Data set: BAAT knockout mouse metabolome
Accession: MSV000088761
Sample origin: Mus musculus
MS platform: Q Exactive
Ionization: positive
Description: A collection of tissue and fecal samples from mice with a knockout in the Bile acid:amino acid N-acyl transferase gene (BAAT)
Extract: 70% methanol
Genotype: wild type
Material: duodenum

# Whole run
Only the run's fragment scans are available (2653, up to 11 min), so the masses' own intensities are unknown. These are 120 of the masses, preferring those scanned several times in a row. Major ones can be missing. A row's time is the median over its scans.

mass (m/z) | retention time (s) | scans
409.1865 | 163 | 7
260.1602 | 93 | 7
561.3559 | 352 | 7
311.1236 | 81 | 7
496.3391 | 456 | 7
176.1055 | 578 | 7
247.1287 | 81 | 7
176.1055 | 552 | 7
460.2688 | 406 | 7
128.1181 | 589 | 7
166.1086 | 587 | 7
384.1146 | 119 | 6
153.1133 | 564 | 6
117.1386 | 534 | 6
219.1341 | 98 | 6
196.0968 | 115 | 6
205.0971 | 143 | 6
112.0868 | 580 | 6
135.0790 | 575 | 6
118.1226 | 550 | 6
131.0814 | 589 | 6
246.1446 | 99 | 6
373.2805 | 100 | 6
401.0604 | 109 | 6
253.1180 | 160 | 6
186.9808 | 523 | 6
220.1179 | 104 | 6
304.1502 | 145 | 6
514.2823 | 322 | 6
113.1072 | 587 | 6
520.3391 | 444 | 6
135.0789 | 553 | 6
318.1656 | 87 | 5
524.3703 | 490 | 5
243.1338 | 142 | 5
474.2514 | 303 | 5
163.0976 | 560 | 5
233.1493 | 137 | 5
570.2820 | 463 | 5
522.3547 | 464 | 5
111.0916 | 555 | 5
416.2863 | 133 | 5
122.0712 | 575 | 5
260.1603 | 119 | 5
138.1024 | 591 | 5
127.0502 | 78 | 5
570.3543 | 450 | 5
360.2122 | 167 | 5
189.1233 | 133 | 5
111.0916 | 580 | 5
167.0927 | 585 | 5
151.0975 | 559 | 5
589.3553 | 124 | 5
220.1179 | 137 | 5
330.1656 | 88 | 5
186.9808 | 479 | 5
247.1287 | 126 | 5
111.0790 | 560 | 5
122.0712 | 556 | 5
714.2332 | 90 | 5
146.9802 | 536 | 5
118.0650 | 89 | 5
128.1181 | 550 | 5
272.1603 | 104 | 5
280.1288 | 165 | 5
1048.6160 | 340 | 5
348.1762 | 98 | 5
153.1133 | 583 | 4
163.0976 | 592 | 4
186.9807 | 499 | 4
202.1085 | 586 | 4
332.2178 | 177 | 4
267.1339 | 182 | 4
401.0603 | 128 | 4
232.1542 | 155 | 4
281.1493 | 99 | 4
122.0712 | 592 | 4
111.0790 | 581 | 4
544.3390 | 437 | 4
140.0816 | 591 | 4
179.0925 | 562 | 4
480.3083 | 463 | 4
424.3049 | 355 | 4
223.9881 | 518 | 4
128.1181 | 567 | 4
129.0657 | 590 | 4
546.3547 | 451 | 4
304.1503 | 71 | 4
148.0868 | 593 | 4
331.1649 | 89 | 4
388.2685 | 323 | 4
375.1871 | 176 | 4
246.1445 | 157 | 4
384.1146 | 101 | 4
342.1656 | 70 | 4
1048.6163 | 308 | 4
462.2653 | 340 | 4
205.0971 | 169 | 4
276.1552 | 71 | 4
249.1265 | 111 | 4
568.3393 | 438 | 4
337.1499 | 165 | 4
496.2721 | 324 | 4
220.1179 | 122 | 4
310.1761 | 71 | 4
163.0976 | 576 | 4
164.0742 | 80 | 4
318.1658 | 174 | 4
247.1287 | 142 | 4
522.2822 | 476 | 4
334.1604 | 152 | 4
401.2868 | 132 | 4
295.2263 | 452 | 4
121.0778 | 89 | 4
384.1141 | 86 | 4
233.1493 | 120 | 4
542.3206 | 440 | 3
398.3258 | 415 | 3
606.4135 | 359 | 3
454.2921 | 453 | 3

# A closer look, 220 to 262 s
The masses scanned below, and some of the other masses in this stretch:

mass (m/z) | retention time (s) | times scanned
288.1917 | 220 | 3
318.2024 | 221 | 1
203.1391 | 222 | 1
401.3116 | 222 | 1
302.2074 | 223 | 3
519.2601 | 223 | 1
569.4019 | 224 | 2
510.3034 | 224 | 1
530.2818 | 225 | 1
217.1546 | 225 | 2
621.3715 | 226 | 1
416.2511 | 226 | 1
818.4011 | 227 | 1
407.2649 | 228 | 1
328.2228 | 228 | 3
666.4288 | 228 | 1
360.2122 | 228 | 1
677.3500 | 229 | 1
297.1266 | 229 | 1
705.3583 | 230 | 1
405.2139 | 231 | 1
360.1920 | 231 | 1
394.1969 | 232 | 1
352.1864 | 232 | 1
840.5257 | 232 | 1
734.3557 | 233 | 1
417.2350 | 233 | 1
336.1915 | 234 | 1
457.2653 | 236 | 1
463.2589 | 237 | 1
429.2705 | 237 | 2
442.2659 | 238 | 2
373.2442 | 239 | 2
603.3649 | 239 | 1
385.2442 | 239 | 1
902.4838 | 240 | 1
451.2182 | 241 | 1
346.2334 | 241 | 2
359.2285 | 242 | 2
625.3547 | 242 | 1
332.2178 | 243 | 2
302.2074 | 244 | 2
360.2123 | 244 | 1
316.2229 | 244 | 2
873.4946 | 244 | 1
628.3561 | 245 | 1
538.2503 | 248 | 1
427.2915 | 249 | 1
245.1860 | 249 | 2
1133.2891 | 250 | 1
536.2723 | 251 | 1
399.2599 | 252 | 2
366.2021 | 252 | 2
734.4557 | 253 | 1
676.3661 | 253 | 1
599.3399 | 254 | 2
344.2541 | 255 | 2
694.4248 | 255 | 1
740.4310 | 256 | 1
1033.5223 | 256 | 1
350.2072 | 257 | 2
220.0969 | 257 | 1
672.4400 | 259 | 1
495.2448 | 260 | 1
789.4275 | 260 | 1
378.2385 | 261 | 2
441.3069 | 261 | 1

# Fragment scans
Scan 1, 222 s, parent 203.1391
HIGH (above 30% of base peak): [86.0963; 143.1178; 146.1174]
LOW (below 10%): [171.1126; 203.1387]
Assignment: Tentatively methyl (2S)-2-[(2-aminoacetyl)amino]-4-methylpentanoate, COC(=O)C(CC(C)C)NC(=O)CN or a related isomer (C9H18N2O3, [M+H]+). Likely class: Carboxylic acids and derivatives.
Peak assignments:
- 203.1387: C9H19N2O3+ precursor
- 146.1174: C7H16NO2+ (C2H3NO lost)
- 143.1178: C7H15N2O+ (C2H4O2 lost)
- 86.0963: C5H12N+

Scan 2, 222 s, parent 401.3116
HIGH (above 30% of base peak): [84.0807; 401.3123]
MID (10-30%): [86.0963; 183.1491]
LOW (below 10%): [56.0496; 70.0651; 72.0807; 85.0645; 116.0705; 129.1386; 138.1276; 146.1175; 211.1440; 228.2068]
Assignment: Ion formula probably C20H41N4O4+.
Peak assignments:
- 401.3123: C20H41N4O4+ precursor
- 228.2068: C12H26N3O+
- 183.1491: C10H19N2O+
- 138.1276: C9H16N+
- 129.1386: C7H17N2+
- 86.0963: C5H12N+
- 84.0807: C5H10N+
- 72.0807: C4H10N+
- 70.0651: C4H8N+

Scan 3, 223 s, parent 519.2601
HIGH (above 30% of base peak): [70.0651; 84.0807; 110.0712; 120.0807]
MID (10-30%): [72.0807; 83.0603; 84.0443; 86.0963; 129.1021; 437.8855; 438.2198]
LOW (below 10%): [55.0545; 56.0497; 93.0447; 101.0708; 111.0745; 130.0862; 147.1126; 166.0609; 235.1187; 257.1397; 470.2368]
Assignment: Ion formula probably C21H39N6O7S+. Another ion of the same compound would help confirm this.
Peak assignments:
- 235.1187: C11H15N4O2+
- 166.0609: C7H8N3O2+
- 147.1126: C6H15N2O2+
- 130.0862: C6H12NO2+
- 129.1021: C6H13N2O+
- 120.0807: C8H10N+
- 110.0712: C5H8N3+
- 101.0708: C4H9N2O+
- 93.0447: C5H5N2+
- 86.0963: C5H12N+
- 84.0807: C5H10N+
- 84.0443: C4H6NO+
- 83.0603: C4H7N2+
- 72.0807: C4H10N+
- 70.0651: C4H8N+

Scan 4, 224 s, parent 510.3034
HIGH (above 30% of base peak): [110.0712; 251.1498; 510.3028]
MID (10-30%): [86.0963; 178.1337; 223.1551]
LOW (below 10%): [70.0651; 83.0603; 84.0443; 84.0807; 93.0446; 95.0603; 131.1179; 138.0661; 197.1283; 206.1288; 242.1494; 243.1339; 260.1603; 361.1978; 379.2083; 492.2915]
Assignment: C23H40N7O6+; most likely C23H39N7O6 as [M+H]+. No structure assigned.
Peak assignments:
- 510.3028: C23H40N7O6+ precursor
- 379.2083: C17H27N6O4+
- 361.1978: C17H25N6O3+
- 260.1603: C11H22N3O4+
- 251.1498: C12H19N4O2+
- 242.1494: C11H20N3O3+
- 223.1551: C11H19N4O+
- 178.1337: C10H16N3+
- 138.0661: C6H8N3O+
- 110.0712: C5H8N3+
- 95.0603: C5H7N2+
- 93.0446: C5H5N2+
- 86.0963: C5H12N+
- 84.0807: C5H10N+
- 83.0603: C4H7N2+
- 70.0651: C4H8N+

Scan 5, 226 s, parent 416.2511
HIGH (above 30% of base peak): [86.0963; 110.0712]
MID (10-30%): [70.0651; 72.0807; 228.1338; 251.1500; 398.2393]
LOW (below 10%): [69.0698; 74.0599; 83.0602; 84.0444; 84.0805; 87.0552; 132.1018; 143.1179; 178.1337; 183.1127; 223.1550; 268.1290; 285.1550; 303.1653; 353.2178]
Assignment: C18H34N5O6+; most likely C18H33N5O6 as [M+H]+. No structure assigned.
Peak assignments:
- 398.2393: C18H32N5O5+ (H2O lost)
- 353.2178: C17H29N4O4+ (CH5NO2 lost)
- 303.1653: C12H23N4O5+
- 285.1550: C12H21N4O4+
- 268.1290: C12H18N3O4+
- 251.1500: C12H19N4O2+
- 228.1338: C10H18N3O3+
- 223.1550: C11H19N4O+
- 183.1127: C9H15N2O2+
- 178.1337: C10H16N3+
- 143.1179: C7H15N2O+
- 132.1018: C6H14NO2+
- 110.0712: C5H8N3+
- 87.0552: C3H7N2O+
- 86.0963: C5H12N+
- 84.0805: C5H10N+
- 84.0444: C4H6NO+
- 83.0602: C4H7N2+
- 74.0599: C3H8NO+
- 72.0807: C4H10N+
- 70.0651: C4H8N+
- 69.0698: C5H9+

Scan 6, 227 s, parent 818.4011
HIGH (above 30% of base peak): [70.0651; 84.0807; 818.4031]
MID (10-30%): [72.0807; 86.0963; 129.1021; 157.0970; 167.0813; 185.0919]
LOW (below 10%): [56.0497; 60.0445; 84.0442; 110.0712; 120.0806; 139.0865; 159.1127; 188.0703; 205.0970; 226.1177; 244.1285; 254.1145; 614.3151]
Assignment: Small ions: 167.0813 C8H11N2O2+, 157.0970 C7H13N2O2+, 129.1021 C6H13N2O+, 110.0712 C5H8N3+, 86.0963 C5H12N+, 84.0807 C5H10N+, 84.0442 C4H6NO+, 72.0807 C4H10N+, 70.0651 C4H8N+, 60.0445 C2H6NO+. No formula scored well. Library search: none.

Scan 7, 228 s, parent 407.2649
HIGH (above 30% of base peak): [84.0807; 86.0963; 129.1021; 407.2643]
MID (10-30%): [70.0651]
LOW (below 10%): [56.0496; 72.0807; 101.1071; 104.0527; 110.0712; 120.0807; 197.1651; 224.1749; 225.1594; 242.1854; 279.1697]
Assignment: C21H35N4O4+; most likely C21H34N4O4 as [M+H]+. No structure assigned. Likely class: Polypeptides.
Peak assignments:
- 407.2643: C21H35N4O4+ precursor
- 242.1854: C12H24N3O2+
- 197.1651: C11H21N2O+
- 129.1021: C6H13N2O+
- 120.0807: C8H10N+
- 101.1071: C5H13N2+
- 86.0963: C5H12N+
- 84.0807: C5H10N+
- 72.0807: C4H10N+
- 70.0651: C4H8N+
- 56.0496: C3H6N+
Possible structures for C21H34N4O4 [M+H]+ (probability):
- Lys-Leu-Phe, CC(C)CC(NC(=O)C(N)CCCCN)C(=O)NC(Cc1ccccc1)C(=O)O 0.17
- Lys-Ile-Phe, CCC(C)C(NC(=O)C(N)CCCCN)C(=O)NC(Cc1ccccc1)C(=O)O 0.12
- Leu-Lys-Phe, CC(C)CC(N)C(=O)NC(CCCCN)C(=O)NC(Cc1ccccc1)C(=O)O 0.05
- other 0.66

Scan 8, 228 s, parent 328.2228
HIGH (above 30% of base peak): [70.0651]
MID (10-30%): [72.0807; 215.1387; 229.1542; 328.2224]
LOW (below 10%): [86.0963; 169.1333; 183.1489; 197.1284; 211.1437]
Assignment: C16H30N3O4+; most likely C16H29N3O4 as [M+H]+. No structure assigned.
Peak assignments:
- 328.2224: C16H30N3O4+ precursor
- 229.1542: C11H21N2O3+ (C5H9NO lost)
- 215.1387: C10H19N2O3+
- 211.1437: C11H19N2O2+
- 197.1284: C10H17N2O2+
- 169.1333: C9H17N2O+
- 86.0963: C5H12N+
- 72.0807: C4H10N+
- 70.0651: C4H8N+
Possible structures for C16H29N3O4 [M+H]+ (probability):
- Ile-Pro-Val, CCC(C)C(N)C(=O)N1CCCC1C(=O)NC(C(=O)O)C(C)C 0.28
- Leu-Pro-Val, CC(C)CC(N)C(=O)N1CCCC1C(=O)NC(C(=O)O)C(C)C 0.10
- CCC(C)C(NC(=O)C1CCCN1C(=O)C(N)C(C)C)C(=O)O 0.03
- other 0.59

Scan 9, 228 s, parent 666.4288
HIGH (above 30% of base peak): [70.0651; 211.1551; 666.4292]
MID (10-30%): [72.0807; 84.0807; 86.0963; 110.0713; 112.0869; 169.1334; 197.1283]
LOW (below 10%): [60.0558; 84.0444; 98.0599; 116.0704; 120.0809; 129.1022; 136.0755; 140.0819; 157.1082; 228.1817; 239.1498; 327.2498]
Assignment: Small ions: 169.1334 C9H17N2O+, 157.1082 C6H13N4O+, 129.1022 C6H13N2O+, 116.0704 C5H10NO2+, 112.0869 C5H10N3+, 110.0713 C5H8N3+, 98.0599 C5H8NO+, 86.0963 C5H12N+, 84.0807 C5H10N+, 84.0444 C4H6NO+, 72.0807 C4H10N+, 70.0651 C4H8N+. No formula scored well. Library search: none.

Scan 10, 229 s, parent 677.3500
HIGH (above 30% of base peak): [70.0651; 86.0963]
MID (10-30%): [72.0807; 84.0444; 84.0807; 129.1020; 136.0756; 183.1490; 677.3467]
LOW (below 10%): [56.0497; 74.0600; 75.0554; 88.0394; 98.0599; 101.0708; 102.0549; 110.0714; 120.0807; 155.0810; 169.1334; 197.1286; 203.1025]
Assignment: Small ions: 169.1334 C9H17N2O+, 136.0756 C8H10NO+, 129.1020 C6H13N2O+, 120.0807 C8H10N+, 110.0714 C5H8N3+, 102.0549 C4H8NO2+, 86.0963 C5H12N+, 84.0807 C5H10N+, 84.0444 C4H6NO+, 74.0600 C3H8NO+, 72.0807 C4H10N+, 70.0651 C4H8N+, 56.0497 C3H6N+. Tentative formulas, best first: C32H49N6O10+, score 0.19. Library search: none.

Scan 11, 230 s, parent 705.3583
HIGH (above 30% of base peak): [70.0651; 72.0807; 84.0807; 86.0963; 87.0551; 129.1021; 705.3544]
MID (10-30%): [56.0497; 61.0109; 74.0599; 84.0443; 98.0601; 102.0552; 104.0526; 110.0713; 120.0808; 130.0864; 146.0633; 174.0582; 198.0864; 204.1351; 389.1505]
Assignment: Ion formula probably C34H54N2NaO12+. Another ion of the same compound would help confirm this.
Peak assignments:
- 705.3544: C34H54N2NaO12+ precursor
- 204.1351: C11H19NNaO+
- 130.0864: C6H12NO2+
- 129.1021: C6H13N2O+
- 120.0808: C8H10N+
- 102.0552: C4H8NO2+
- 98.0601: C5H8NO+
- 87.0551: C3H7N2O+
- 86.0963: C5H12N+
- 84.0807: C5H10N+
- 84.0443: C4H6NO+
- 74.0599: C3H8NO+
- 72.0807: C4H10N+
- 70.0651: C4H8N+
- 56.0497: C3H6N+

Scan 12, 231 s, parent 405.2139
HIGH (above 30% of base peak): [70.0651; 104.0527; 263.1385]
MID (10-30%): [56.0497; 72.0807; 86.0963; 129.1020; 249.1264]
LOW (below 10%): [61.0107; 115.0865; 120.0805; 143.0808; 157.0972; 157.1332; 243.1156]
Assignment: Small ions: 129.1020 C6H13N2O+, 115.0865 C5H11N2O+, 86.0963 C5H12N+, 72.0807 C4H10N+, 70.0651 C4H8N+, 56.0497 C3H6N+. No formula scored well. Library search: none.

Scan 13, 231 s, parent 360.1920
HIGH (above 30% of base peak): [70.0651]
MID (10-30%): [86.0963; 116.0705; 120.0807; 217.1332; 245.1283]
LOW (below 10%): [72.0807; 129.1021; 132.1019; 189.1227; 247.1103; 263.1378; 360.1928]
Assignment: [M+H]+ of C19H25N3O4; probably Pro-Phe-Pro, O=C(NC(Cc1ccccc1)C(=O)N1CCCC1C(=O)O)C1CCCN1 or a near isomer.
Peak assignments:
- 360.1928: C19H26N3O4+ precursor
- 263.1378: C14H19N2O3+ (C5H7NO lost)
- 245.1283: C14H17N2O2+
- 217.1332: C13H17N2O+
- 120.0807: C8H10N+
- 116.0705: C5H10NO2+
- 86.0963: C5H12N+
- 72.0807: C4H10N+
- 70.0651: C4H8N+

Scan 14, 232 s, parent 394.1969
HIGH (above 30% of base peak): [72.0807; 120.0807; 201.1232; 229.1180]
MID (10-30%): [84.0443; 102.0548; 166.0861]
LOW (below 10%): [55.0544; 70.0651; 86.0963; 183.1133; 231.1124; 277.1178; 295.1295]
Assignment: [M+H]+ of C19H27N3O6; probably Val-Glu-Phe, CC(C)C(N)C(=O)NC(CCC(=O)O)C(=O)NC(Cc1ccccc1)C(=O)O or a near isomer. Likely class: Carboxylic acids and derivatives.
Peak assignments:
- 277.1178: C14H17N2O4+
- 231.1124: C13H15N2O2+
- 229.1180: C10H17N2O4+
- 201.1232: C9H17N2O3+
- 166.0861: C9H12NO2+
- 120.0807: C8H10N+
- 102.0548: C4H8NO2+
- 84.0443: C4H6NO+
- 72.0807: C4H10N+
- 55.0544: C4H7+

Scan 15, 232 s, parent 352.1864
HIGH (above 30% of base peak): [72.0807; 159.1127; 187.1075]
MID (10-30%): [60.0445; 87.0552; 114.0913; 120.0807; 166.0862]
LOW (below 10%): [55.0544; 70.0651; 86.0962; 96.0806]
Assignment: Tentatively Val-Ser-Phe, CC(C)C(N)C(=O)NC(CO)C(=O)NC(Cc1ccccc1)C(=O)O or a related isomer (C17H25N3O5, [M+H]+). Likely class: Polypeptides.
Peak assignments:
- 187.1075: C8H15N2O3+
- 166.0862: C9H12NO2+
- 159.1127: C7H15N2O2+
- 120.0807: C8H10N+
- 114.0913: C6H12NO+
- 87.0552: C3H7N2O+
- 86.0962: C5H12N+
- 72.0807: C4H10N+
- 60.0445: C2H6NO+
- 55.0544: C4H7+

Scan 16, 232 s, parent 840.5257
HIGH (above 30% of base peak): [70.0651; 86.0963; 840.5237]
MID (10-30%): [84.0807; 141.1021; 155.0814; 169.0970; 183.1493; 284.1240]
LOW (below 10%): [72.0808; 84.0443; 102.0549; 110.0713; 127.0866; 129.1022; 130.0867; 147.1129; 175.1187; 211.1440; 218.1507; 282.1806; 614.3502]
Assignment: Small ions: 169.0970 C8H13N2O2+, 155.0814 C7H11N2O2+, 141.1021 C7H13N2O+, 129.1022 C6H13N2O+, 127.0866 C6H11N2O+, 110.0713 C5H8N3+, 86.0963 C5H12N+, 84.0807 C5H10N+, 84.0443 C4H6NO+, 72.0808 C4H10N+, 70.0651 C4H8N+. No formula scored well. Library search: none.

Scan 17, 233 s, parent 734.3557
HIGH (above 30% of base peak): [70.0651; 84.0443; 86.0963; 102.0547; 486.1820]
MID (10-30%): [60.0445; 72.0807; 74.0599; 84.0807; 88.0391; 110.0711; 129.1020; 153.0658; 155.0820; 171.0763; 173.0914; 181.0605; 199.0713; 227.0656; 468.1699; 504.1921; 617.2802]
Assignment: C30H52N7O14+; most likely C30H51N7O14 as [M+H]+. No structure assigned. Likely class: Polypeptides.
Peak assignments:
- 504.1921: C19H30N5O11+
- 468.1699: C18H30NO13+
- 227.0656: C9H11N2O5+
- 199.0713: C8H11N2O4+
- 181.0605: C8H9N2O3+
- 173.0914: C7H13N2O3+
- 171.0763: C7H11N2O3+
- 155.0820: C7H11N2O2+
- 153.0658: C7H9N2O2+
- 129.1020: C6H13N2O+
- 110.0711: C5H8N3+
- 102.0547: C4H8NO2+
- 88.0391: C3H6NO2+
- 86.0963: C5H12N+
- 84.0807: C5H10N+
- 84.0443: C4H6NO+
- 74.0599: C3H8NO+
- 72.0807: C4H10N+
- 70.0651: C4H8N+
- 60.0445: C2H6NO+

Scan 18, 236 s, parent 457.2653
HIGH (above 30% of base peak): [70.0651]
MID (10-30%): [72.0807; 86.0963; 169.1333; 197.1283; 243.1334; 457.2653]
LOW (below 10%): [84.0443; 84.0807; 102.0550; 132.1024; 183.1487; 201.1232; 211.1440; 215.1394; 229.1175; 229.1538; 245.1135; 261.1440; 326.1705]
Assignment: C21H37N4O7+; most likely C21H36N4O7 as [M+H]+. No structure assigned.
Peak assignments:
- 457.2653: C21H37N4O7+ precursor
- 326.1705: C15H24N3O5+
- 261.1440: C11H21N2O5+
- 243.1334: C11H19N2O4+
- 215.1394: C10H19N2O3+
- 197.1283: C10H17N2O2+
- 169.1333: C9H17N2O+
- 86.0963: C5H12N+
- 84.0443: C4H6NO+
- 72.0807: C4H10N+
- 70.0651: C4H8N+

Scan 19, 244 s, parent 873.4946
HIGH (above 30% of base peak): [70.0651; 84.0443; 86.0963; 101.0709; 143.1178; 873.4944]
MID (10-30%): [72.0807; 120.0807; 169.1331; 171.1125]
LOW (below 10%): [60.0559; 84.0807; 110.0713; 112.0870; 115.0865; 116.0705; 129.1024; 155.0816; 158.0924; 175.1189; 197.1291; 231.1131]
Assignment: Small ions: 171.1125 C8H15N2O2+, 169.1331 C9H17N2O+, 158.0924 C6H12N3O2+, 143.1178 C7H15N2O+, 120.0807 C8H10N+, 116.0705 C5H10NO2+, 115.0865 C5H11N2O+, 112.0870 C5H10N3+, 101.0709 C4H9N2O+, 86.0963 C5H12N+, 84.0807 C5H10N+, 84.0443 C4H6NO+, 72.0807 C4H10N+, 70.0651 C4H8N+. No formula scored well. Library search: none.

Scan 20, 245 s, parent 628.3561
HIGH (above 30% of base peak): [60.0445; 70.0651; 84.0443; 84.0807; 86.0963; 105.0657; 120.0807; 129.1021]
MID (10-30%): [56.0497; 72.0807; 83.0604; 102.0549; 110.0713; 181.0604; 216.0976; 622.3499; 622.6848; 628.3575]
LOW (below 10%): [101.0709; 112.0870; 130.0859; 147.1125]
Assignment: Small ions: 147.1125 C6H15N2O2+, 130.0859 C6H12NO2+, 129.1021 C6H13N2O+, 120.0807 C8H10N+, 112.0870 C5H10N3+, 110.0713 C5H8N3+, 105.0657 C3H9N2O2+, 102.0549 C4H8NO2+, 101.0709 C4H9N2O+, 86.0963 C5H12N+, 84.0807 C5H10N+, 84.0443 C4H6NO+, 83.0604 C4H7N2+, 72.0807 C4H10N+, 70.0651 C4H8N+, 60.0445 C2H6NO+, 56.0497 C3H6N+. No formula scored well. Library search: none.

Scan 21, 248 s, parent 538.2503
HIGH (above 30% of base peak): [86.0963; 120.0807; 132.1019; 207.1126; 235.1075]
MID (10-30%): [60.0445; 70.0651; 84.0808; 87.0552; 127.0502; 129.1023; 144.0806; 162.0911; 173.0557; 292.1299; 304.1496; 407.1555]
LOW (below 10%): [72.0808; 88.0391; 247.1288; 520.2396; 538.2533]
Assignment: C24H36N5O9+; most likely C24H35N5O9 as [M+H]+. No structure assigned. Likely class: Polypeptides.
Peak assignments:
- 538.2533: C24H36N5O9+ precursor
- 520.2396: C24H34N5O8+ (H2O lost)
- 407.1555: C18H23N4O7+
- 304.1496: C12H22N3O6+
- 247.1288: C10H19N2O5+
- 235.1075: C12H15N2O3+
- 207.1126: C11H15N2O2+
- 173.0557: C6H9N2O4+
- 162.0911: C10H12NO+
- 144.0806: C10H10N+
- 132.1019: C6H14NO2+
- 129.1023: C6H13N2O+
- 127.0502: C5H7N2O2+
- 120.0807: C8H10N+
- 88.0391: C3H6NO2+
- 87.0552: C3H7N2O+
- 86.0963: C5H12N+
- 84.0808: C5H10N+
- 72.0808: C4H10N+
- 70.0651: C4H8N+
- 60.0445: C2H6NO+
Possible structures for C24H35N5O9 [M+H]+ (probability):
- CC(C)CC(NC(=O)C(CC(=O)O)NC(=O)CNC(=O)C(Cc1ccccc1)NC(=O)C(N)CO)C(=O)O (in silico) 0.10
- CCC(C)C(NC(=O)C(CC(=O)O)NC(=O)CNC(=O)C(Cc1ccccc1)NC(=O)C(N)CO)C(=O)O (in silico) 0.03
- other 0.87

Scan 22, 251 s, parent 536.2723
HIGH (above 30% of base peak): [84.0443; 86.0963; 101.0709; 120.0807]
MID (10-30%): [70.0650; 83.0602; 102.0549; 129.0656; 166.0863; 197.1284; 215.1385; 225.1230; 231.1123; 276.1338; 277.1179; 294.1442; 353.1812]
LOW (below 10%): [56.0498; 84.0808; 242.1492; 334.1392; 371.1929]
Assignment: C25H38N5O8+; most likely C25H37N5O8 as [M+H]+. No structure assigned.
Peak assignments:
- 371.1929: C16H27N4O6+
- 353.1812: C16H25N4O5+
- 334.1392: C16H20N3O5+
- 294.1442: C14H20N3O4+
- 277.1179: C14H17N2O4+
- 276.1338: C14H18N3O3+
- 242.1492: C11H20N3O3+
- 231.1123: C13H15N2O2+
- 225.1230: C11H17N2O3+
- 215.1385: C10H19N2O3+
- 197.1284: C10H17N2O2+
- 166.0863: C9H12NO2+
- 129.0656: C5H9N2O2+
- 120.0807: C8H10N+
- 102.0549: C4H8NO2+
- 101.0709: C4H9N2O+
- 86.0963: C5H12N+
- 84.0808: C5H10N+
- 84.0443: C4H6NO+
- 83.0602: C4H7N2+
- 70.0650: C4H8N+
- 56.0498: C3H6N+
Possible structures for C25H37N5O8 [M+H]+ (probability):
- CC(C)CC(NC(=O)C(N)CCC(=O)O)C(=O)NC(CCC(N)=O)C(=O)NC(Cc1ccccc1)C(=O)O (in silico) 0.15
- other 0.85

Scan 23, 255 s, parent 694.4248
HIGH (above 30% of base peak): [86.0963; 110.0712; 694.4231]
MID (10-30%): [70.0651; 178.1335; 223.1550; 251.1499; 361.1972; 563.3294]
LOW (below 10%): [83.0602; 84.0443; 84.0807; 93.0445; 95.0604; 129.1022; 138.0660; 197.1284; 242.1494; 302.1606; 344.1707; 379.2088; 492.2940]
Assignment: C32H56N9O8+; most likely C32H55N9O8 as [M+H]+. No structure assigned.
Peak assignments:
- 694.4231: C32H56N9O8+ precursor
- 563.3294: C26H43N8O6+
- 379.2088: C17H27N6O4+
- 251.1499: C12H19N4O2+
- 242.1494: C11H20N3O3+
- 223.1550: C11H19N4O+
- 197.1284: C10H17N2O2+
- 178.1335: C10H16N3+
- 138.0660: C6H8N3O+
- 129.1022: C6H13N2O+
- 110.0712: C5H8N3+
- 95.0604: C5H7N2+
- 93.0445: C5H5N2+
- 86.0963: C5H12N+
- 84.0807: C5H10N+
- 84.0443: C4H6NO+
- 83.0602: C4H7N2+
- 70.0651: C4H8N+

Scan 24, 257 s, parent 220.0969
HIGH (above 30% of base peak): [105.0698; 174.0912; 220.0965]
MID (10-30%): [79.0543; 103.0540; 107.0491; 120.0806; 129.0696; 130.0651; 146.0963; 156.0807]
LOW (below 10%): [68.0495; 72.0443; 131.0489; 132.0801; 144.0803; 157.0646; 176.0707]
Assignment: The ion is C12H14NO3+. Likely class: Carboxylic acids and derivatives.
Peak assignments:
- 220.0965: C12H14NO3+ precursor
- 174.0912: C11H12NO+ (CH2O2 lost)
- 156.0807: C11H10N+ (CH2O2 + H2O lost)
- 146.0963: C10H12N+ (C2H2O3 lost)
- 144.0803: C10H10N+ (C2H4O3 lost)
- 131.0489: C9H7O+ (C3H7NO2 lost)
- 130.0651: C9H8N+ (C3H6O3 lost)
- 129.0696: C10H9+ (C2H5NO3 lost)
- 120.0806: C8H10N+
- 107.0491: C7H7O+
- 105.0698: C8H9+
- 103.0540: C8H7+
- 79.0543: C6H7+
- 72.0443: C3H6NO+
- 68.0495: C4H6N+

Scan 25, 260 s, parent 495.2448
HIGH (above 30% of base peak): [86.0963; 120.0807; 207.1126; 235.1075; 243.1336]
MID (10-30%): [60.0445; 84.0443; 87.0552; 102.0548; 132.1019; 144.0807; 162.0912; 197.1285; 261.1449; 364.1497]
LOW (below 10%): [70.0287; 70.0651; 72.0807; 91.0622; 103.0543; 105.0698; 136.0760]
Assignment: C23H35N4O8+; most likely C23H34N4O8 as [M+H]+. No structure assigned.
Peak assignments:
- 364.1497: C17H22N3O6+
- 261.1449: C11H21N2O5+
- 243.1336: C11H19N2O4+
- 235.1075: C12H15N2O3+
- 207.1126: C11H15N2O2+
- 197.1285: C10H17N2O2+
- 162.0912: C10H12NO+
- 144.0807: C10H10N+
- 136.0760: C8H10NO+
- 132.1019: C6H14NO2+
- 120.0807: C8H10N+
- 103.0543: C8H7+
- 102.0548: C4H8NO2+
- 87.0552: C3H7N2O+
- 86.0963: C5H12N+
- 84.0443: C4H6NO+
- 70.0651: C4H8N+
- 60.0445: C2H6NO+
Possible structures for C23H34N4O8 [M+H]+ (probability):
- CC(C)CC(NC(=O)C(CCC(=O)O)NC(=O)C(Cc1ccccc1)NC(=O)C(N)CO)C(=O)O (in silico) 0.12
- CCC(C)C(NC(=O)C(CCC(=O)O)NC(=O)C(Cc1ccccc1)NC(=O)C(N)CO)C(=O)O (in silico) 0.05
- other 0.83

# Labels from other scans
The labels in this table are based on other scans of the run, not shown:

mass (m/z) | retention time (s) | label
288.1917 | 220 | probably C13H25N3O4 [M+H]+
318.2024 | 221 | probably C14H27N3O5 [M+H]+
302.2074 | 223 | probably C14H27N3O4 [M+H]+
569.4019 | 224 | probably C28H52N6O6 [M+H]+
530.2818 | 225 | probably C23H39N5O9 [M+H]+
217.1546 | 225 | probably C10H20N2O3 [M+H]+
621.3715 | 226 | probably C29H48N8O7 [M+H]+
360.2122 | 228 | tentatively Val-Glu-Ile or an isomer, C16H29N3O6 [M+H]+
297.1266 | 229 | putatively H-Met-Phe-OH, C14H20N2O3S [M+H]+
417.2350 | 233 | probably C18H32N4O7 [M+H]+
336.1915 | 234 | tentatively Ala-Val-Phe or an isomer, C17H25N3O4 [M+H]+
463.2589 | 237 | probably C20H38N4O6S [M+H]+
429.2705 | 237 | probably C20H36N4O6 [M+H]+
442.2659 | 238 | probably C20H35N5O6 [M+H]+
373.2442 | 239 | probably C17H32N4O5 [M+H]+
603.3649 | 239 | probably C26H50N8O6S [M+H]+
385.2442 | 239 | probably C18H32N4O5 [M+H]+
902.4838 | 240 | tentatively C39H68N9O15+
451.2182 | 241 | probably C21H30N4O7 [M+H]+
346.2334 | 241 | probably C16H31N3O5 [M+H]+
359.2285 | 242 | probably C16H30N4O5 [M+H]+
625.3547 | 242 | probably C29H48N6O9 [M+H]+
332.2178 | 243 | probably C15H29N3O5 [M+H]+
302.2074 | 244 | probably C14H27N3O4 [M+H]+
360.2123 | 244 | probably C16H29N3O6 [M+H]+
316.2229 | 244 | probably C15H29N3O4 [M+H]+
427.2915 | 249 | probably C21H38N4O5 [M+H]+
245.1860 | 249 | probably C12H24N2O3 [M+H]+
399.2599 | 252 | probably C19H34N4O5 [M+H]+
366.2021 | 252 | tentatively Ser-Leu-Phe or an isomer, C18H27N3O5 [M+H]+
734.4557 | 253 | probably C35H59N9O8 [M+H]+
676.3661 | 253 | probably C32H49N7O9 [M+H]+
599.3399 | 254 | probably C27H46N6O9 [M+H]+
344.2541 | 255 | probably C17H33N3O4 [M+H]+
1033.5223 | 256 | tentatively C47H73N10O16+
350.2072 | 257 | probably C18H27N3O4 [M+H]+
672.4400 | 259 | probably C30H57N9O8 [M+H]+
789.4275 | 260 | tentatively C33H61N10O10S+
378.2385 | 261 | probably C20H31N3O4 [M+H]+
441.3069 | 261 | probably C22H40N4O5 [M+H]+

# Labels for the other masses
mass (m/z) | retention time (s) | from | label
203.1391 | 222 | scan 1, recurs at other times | tentatively methyl (2S)-2-[(2-aminoacetyl)amino]-4-methylpentanoate or an isomer, C9H18N2O3 [M+H]+ (perhaps background, or a peak's tail)
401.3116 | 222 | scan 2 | tentatively C20H41N4O4+
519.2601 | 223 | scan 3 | tentatively C21H39N6O7S+
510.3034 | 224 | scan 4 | probably C23H39N7O6 [M+H]+
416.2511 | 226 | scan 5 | probably C18H33N5O6 [M+H]+
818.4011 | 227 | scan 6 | no label
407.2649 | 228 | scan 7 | probably C21H34N4O4 [M+H]+
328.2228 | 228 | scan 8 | probably C16H29N3O4 [M+H]+
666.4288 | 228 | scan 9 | no label
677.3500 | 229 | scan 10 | no label
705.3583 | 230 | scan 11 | tentatively C34H54N2NaO12+
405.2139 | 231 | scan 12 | no label
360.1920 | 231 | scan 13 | likely Pro-Phe-Pro or an isomer, C19H25N3O4 [M+H]+
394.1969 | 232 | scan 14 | likely Val-Glu-Phe or an isomer, C19H27N3O6 [M+H]+
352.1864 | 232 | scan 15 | tentatively Val-Ser-Phe or an isomer, C17H25N3O5 [M+H]+
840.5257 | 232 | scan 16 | no label
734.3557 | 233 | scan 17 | probably C30H51N7O14 [M+H]+
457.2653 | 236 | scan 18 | probably C21H36N4O7 [M+H]+
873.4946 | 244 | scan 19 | no label
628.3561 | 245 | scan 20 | no label
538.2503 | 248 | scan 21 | probably C24H35N5O9 [M+H]+
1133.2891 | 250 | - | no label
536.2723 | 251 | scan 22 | probably C25H37N5O8 [M+H]+
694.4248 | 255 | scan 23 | probably C32H55N9O8 [M+H]+
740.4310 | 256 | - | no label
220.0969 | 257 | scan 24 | C12H14NO3+
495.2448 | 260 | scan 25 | probably C23H34N4O8 [M+H]+